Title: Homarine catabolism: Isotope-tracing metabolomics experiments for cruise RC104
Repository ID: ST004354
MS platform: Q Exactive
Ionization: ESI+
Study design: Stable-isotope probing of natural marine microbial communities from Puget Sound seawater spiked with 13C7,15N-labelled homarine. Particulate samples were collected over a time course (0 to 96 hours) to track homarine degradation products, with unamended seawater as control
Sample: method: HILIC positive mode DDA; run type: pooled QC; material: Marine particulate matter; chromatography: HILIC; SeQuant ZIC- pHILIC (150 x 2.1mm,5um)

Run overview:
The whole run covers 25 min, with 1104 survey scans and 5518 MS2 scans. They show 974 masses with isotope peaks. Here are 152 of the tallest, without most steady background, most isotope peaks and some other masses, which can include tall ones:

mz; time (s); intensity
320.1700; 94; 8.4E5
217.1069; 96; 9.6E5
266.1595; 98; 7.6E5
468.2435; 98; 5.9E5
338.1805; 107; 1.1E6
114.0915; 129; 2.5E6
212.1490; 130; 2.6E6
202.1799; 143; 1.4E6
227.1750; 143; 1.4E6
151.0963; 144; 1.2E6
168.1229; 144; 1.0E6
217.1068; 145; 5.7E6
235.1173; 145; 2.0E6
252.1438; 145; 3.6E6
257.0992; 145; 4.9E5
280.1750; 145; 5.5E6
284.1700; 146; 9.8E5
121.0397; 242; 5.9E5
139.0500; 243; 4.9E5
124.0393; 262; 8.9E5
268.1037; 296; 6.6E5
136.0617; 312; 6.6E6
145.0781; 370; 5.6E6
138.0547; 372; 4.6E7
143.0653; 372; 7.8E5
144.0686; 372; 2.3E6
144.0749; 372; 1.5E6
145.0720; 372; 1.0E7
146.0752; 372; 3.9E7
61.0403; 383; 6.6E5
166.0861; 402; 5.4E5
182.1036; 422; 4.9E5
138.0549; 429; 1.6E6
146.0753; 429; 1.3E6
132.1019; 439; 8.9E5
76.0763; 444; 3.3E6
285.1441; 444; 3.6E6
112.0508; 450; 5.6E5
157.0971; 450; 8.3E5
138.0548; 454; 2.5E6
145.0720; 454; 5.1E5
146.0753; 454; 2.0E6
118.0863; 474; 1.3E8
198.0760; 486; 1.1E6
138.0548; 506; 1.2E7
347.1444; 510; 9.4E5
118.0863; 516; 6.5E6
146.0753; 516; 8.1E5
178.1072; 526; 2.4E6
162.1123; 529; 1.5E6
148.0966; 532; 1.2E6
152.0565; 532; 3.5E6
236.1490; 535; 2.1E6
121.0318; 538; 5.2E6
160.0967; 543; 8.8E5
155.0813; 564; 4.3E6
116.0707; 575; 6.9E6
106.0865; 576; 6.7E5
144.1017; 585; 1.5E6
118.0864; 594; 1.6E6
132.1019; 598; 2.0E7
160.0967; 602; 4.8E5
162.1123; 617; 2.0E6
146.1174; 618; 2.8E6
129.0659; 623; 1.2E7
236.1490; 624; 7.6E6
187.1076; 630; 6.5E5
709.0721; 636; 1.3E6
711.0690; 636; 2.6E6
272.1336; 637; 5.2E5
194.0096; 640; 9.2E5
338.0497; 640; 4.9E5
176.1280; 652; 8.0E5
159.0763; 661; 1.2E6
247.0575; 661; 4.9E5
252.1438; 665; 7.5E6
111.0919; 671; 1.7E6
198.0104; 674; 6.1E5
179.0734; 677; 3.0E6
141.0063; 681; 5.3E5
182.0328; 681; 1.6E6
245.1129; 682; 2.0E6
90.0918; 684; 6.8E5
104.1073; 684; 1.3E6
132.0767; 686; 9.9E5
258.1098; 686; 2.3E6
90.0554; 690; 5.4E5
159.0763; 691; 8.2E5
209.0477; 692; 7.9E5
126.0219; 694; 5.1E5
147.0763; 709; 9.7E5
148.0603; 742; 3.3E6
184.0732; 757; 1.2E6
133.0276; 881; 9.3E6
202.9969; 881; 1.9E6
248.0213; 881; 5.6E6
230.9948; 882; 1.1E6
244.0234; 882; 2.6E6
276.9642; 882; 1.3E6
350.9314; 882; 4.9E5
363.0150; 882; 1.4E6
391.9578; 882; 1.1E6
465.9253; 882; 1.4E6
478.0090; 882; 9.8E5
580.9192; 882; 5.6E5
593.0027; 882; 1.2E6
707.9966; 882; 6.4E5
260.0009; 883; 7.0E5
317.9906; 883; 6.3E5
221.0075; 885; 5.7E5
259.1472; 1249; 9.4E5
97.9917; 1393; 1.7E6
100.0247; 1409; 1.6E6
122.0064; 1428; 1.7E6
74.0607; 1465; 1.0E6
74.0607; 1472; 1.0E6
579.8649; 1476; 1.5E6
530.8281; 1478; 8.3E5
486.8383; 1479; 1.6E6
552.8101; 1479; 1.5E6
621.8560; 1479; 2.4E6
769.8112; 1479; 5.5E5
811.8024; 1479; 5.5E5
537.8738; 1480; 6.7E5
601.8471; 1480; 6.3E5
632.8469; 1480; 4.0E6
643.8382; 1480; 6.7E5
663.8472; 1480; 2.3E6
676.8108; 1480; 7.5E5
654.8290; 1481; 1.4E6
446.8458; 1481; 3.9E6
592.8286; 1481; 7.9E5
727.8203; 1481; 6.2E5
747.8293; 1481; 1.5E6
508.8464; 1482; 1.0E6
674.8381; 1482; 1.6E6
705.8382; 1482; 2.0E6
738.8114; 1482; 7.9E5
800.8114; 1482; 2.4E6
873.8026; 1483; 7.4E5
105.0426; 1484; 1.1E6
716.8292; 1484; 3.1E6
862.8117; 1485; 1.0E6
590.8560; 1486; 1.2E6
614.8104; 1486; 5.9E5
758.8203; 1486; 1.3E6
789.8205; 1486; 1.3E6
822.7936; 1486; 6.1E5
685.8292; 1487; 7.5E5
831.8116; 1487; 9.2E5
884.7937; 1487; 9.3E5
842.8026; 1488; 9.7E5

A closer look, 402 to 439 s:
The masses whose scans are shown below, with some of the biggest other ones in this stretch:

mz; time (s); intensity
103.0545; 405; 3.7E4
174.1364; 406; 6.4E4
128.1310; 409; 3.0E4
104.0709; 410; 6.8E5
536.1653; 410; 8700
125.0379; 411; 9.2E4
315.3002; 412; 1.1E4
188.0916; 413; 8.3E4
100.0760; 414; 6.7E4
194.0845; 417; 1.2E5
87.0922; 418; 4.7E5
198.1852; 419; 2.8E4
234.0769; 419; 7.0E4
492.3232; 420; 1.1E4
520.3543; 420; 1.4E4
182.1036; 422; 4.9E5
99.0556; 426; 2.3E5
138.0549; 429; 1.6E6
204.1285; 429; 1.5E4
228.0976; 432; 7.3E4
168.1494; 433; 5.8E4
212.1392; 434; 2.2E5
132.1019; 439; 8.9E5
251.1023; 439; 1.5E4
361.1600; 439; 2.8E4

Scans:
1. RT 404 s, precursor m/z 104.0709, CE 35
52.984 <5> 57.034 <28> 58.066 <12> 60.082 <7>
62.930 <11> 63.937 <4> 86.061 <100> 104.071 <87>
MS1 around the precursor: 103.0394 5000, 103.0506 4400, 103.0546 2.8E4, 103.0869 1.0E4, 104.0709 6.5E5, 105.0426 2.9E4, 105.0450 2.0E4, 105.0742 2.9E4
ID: [M+H]+ of C4H9NO2, probably 3-aminoisobutanoic acid, CC(CN)C(=O)O.
Fragment ions:
- 57.034: C3H5O+ (CH5NO lost)
- 58.066: C3H8N+ (CH2O2 lost)
- 60.082: C3H10N+ (CO2 lost)
- 86.061: C4H8NO+ (H2O lost)
- 104.071: precursor
Possible structures for C4H9NO2 [M+H]+ (probability):
- 3-aminoisobutanoic acid, CC(CN)C(=O)O (79%)
- not listed (21%)

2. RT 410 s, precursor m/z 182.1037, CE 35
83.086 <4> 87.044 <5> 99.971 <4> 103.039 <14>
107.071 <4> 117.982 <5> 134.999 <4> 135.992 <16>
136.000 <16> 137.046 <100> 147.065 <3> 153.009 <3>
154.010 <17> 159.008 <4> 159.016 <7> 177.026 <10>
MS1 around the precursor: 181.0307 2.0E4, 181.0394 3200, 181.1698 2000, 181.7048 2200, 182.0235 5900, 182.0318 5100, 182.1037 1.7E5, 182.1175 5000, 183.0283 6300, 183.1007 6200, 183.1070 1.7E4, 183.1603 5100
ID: C7H12N5O+; most likely C7H11N5O as [M+H]+. No structure assigned. This scan alone may not settle the call.
Fragment ions:
- 137.046: C5H5N4O+ (C2H7N lost)

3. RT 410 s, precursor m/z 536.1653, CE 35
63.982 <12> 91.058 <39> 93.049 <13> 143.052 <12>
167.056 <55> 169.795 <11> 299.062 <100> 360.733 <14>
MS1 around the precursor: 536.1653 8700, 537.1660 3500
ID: Likely siloxane background ion.

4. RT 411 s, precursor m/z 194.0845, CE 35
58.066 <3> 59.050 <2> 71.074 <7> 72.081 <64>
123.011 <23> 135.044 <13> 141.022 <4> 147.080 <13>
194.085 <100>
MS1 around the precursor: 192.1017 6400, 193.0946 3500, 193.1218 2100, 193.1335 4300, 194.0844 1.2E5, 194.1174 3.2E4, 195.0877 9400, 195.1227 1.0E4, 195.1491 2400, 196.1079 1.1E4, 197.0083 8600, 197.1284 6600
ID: Best ion formula, uncertain: C7H16NO3S+.
Fragment ions:
- 58.066: C3H8N+
- 72.081: C4H10N+
- 123.011: C3H7O3S+ (C4H9N lost)
- 194.085: precursor

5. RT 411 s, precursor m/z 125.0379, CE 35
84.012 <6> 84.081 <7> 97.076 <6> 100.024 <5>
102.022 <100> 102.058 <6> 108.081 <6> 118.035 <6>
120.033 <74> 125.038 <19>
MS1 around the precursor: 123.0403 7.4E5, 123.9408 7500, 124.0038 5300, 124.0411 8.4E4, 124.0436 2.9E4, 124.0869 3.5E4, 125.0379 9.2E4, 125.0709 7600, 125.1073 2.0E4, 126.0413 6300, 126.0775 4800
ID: No confident match or formula.

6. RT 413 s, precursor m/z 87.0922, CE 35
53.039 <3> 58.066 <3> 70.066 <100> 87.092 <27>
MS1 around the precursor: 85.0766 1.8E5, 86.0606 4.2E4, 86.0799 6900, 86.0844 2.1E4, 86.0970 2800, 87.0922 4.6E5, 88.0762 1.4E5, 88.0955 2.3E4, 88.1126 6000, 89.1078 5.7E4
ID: C4H11N2+; most likely C4H10N2 as [M+H]+. No structure assigned.
Fragment ions:
- 70.066: C4H8N+ (NH3 lost)
- 87.092: precursor
Possible structures for C4H10N2 [M+H]+ (probability):
- 2-methylprop-1-ene-1,1-diamine, CC(C)=C(N)N (11%)
- 1-imino-2-methylpropan-2-amine, CC(C)(N)C=N (4%)
- but-3-ene-1,1-diamine, C=CCC(N)N (4%)
- 2-(methylideneamino)propan-2-amine, C=NC(C)(C)N (4%)
- pyrrolidin-3-amine, NC1CCNC1 (3%)
- not listed (74%)

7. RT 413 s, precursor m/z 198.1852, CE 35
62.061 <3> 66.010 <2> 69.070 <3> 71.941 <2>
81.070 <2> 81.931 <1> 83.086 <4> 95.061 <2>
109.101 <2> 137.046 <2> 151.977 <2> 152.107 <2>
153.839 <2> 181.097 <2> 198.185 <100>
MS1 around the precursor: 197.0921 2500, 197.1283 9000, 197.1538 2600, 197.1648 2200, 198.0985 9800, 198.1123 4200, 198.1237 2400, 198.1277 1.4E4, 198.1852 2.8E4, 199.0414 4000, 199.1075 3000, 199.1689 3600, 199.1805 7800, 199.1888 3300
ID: Ion formula C12H24NO+; adduct and structure open. The spectrum may be mixed.

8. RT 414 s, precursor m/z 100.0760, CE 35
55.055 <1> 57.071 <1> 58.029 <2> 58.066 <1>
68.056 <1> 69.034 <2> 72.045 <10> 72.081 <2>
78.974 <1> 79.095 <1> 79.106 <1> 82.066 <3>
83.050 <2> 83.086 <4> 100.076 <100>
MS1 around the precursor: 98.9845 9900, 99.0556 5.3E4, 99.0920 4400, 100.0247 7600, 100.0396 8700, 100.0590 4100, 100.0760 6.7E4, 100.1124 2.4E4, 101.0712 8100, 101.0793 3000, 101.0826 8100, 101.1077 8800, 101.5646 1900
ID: C5H10NO+; most likely C5H9NO as [M+H]+. No structure assigned.
Fragment ions:
- 55.055: C4H7+ (CH3NO lost)
- 57.071: C4H9+ (HNCO lost)
- 58.029: C2H4NO+ (C3H6 lost)
- 58.066: C3H8N+ (C2H2O lost)
- 69.034: C4H5O+ (CH5N lost)
- 72.045: C3H6NO+ (C2H4 lost)
- 72.081: C4H10N+ (CO lost)
- 82.066: C5H8N+ (H2O lost)
- 83.050: C5H7O+ (NH3 lost)
- 100.076: precursor
Possible structures for C5H9NO [M+H]+ (probability):
- Butyl isocyanate, CCCCN=C=O (16%)
- 4-ethylazetidin-2-one, CCC1CC(=O)N1 (7%)
- not listed (77%)

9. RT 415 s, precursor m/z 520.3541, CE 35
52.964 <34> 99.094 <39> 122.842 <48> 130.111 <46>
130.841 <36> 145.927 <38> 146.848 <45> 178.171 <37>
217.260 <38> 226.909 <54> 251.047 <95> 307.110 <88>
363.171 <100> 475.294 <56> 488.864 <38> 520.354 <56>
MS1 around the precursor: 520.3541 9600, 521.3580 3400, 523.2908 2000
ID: Best ion formula, uncertain: C30H51NO4P+. This scan alone may not settle the call.

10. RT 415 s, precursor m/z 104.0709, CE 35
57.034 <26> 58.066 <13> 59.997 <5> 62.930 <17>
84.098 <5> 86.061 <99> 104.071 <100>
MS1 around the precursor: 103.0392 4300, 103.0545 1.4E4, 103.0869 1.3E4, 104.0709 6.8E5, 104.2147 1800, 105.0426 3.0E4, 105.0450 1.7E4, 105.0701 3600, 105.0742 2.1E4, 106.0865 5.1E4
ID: [M+H]+ of C4H9NO2, probably 3-aminoisobutanoic acid, CC(CN)C(=O)O.
Fragment ions:
- 57.034: C3H5O+ (CH5NO lost)
- 58.066: C3H8N+ (CH2O2 lost)
- 86.061: C4H8NO+ (H2O lost)
- 104.071: precursor
Possible structures for C4H9NO2 [M+H]+ (probability):
- 3-aminoisobutanoic acid, CC(CN)C(=O)O (79%)
- not listed (21%)

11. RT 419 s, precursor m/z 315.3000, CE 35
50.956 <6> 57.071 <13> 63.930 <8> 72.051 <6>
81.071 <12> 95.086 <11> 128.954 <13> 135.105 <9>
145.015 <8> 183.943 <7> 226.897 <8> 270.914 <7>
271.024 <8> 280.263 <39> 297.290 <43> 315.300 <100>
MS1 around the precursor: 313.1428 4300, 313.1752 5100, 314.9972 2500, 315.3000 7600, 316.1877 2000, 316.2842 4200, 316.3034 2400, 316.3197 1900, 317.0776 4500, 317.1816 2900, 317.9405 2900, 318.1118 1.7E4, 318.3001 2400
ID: Best ion formula, uncertain: C18H39N2O2+.

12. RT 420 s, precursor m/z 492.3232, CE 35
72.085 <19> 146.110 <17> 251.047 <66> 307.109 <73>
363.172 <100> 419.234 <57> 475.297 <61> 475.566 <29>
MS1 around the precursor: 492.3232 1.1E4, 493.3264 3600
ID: Tentatively bis(2,4-ditert-butylphenyl) hydrogen phosphate, CC(C)(C)c1ccc(OP(=O)(O)Oc2ccc(C(C)(C)C)cc2C(C)(C)C)c(C(C)(C)C)c1 (C28H43O4P, [M+NH4]+).

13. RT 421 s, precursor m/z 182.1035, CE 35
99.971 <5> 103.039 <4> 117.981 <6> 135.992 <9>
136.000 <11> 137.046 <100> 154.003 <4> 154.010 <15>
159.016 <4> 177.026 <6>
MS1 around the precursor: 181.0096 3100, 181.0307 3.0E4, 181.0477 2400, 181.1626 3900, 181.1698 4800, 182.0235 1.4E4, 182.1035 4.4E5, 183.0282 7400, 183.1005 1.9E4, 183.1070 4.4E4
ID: C7H12N5O+; most likely C7H11N5O as [M+H]+. No structure assigned. This scan alone may not settle the call.
Fragment ions:
- 137.046: C5H5N4O+ (C2H7N lost)

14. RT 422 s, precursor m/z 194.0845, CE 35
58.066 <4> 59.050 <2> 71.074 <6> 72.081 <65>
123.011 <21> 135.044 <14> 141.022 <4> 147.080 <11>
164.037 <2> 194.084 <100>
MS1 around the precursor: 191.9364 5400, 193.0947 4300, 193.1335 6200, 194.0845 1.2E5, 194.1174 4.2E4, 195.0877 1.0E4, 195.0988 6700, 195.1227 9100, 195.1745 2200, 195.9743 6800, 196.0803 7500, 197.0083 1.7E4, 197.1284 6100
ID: Best ion formula, uncertain: C7H16NO3S+.
Fragment ions:
- 58.066: C3H8N+
- 72.081: C4H10N+
- 123.011: C3H7O3S+ (C4H9N lost)
- 194.084: precursor

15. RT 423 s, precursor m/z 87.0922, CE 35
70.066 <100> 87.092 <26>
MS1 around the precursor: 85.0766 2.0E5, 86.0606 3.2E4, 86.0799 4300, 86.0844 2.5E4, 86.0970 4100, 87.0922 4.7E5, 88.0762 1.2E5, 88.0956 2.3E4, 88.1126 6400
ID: C4H11N2+; most likely C4H10N2 as [M+H]+. No structure assigned.
Fragment ions:
- 70.066: C4H8N+ (NH3 lost)
- 87.092: precursor
Possible structures for C4H10N2 [M+H]+ (probability):
- 2-methylprop-1-ene-1,1-diamine, CC(C)=C(N)N (11%)
- 1-imino-2-methylpropan-2-amine, CC(C)(N)C=N (4%)
- but-3-ene-1,1-diamine, C=CCC(N)N (4%)
- 2-(methylideneamino)propan-2-amine, C=NC(C)(C)N (4%)
- pyrrolidin-3-amine, NC1CCNC1 (3%)
- not listed (74%)

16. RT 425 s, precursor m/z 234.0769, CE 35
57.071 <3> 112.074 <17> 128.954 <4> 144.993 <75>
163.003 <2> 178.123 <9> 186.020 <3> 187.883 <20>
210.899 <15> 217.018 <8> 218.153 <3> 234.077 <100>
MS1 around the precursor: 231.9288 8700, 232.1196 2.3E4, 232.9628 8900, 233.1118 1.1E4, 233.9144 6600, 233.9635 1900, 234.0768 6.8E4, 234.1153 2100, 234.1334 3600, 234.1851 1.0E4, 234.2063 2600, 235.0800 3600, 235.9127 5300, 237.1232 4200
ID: Tentatively C[N+](C)(CCO)CCCS(=O)(=O)[O-] (C7H17NO4S, [M+Na]+). Likely class: Organic sulfonic acids and derivatives.
Fragment ions:
- 112.074: C4H11NNaO+
- 144.993: C3H6NaO3S+ (C4H11NO lost)
- 234.077: precursor
Possible structures for C7H17NO4S [M+Na]+ (probability):
- C[N+](C)(CCO)CCCS(=O)(=O)[O-] (54%)
- not listed (46%)

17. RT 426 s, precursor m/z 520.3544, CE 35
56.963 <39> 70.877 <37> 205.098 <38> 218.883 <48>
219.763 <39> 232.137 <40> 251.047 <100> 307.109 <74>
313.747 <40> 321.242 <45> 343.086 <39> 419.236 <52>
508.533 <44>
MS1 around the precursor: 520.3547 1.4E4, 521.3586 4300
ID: Best ion formula, uncertain: C30H51NO4P+. This scan alone may not settle the call.

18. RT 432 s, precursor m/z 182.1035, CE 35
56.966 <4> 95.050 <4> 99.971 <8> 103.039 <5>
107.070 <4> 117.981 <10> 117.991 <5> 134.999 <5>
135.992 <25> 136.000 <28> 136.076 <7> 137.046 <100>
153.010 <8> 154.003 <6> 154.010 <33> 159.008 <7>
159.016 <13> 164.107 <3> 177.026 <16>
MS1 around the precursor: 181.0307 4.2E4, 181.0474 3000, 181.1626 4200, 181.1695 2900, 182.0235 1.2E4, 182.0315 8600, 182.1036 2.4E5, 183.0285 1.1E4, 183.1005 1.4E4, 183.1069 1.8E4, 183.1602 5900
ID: Best ion formula, uncertain: C7H12N5O+. This scan alone may not settle the call.

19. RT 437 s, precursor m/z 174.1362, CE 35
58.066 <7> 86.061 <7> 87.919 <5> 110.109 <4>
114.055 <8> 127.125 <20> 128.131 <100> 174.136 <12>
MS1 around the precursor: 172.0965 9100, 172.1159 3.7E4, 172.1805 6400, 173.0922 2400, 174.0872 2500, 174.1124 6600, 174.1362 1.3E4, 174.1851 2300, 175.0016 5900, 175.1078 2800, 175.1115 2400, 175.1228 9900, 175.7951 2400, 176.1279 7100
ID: Neutral losses: CH2O2 to 128.131.

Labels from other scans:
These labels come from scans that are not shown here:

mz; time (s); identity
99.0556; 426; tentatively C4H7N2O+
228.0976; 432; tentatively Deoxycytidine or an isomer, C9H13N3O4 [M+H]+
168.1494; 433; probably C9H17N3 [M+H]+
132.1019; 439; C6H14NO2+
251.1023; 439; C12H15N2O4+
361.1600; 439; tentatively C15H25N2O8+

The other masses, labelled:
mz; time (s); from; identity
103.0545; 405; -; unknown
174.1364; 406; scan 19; unknown
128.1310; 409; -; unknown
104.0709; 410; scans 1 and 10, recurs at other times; likely 3-aminoisobutanoic acid, C4H9NO2 [M+H]+ (perhaps background, or a peak's tail)
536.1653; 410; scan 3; probably a siloxane background ion
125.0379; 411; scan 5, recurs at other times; unknown (perhaps background, or a peak's tail)
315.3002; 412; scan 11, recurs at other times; tentatively C18H39N2O2+ (perhaps background, or a peak's tail)
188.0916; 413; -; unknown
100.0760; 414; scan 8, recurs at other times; probably C5H9NO [M+H]+ (perhaps background, or a peak's tail)
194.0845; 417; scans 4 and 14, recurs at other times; tentatively C7H16NO3S+ (perhaps background, or a peak's tail)
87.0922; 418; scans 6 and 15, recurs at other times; probably C4H10N2 [M+H]+ (perhaps background, or a peak's tail)
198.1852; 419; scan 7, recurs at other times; probably C12H24NO+ (the spectrum may be mixed) (perhaps background, or a peak's tail)
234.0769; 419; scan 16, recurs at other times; tentatively C[N+](C)(CCO)CCCS(=O)(=O)[O-], C7H17NO4S [M+Na]+, usually a lab contaminant (perhaps background, or a peak's tail)
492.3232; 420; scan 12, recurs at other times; tentatively bis(2,4-ditert-butylphenyl) hydrogen phosphate, C28H43O4P [M+NH4]+, usually a lab contaminant (perhaps background, or a peak's tail)
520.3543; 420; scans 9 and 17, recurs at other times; tentatively C30H51NO4P+ (perhaps background, or a peak's tail)
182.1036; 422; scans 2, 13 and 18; probably C7H11N5O [M+H]+
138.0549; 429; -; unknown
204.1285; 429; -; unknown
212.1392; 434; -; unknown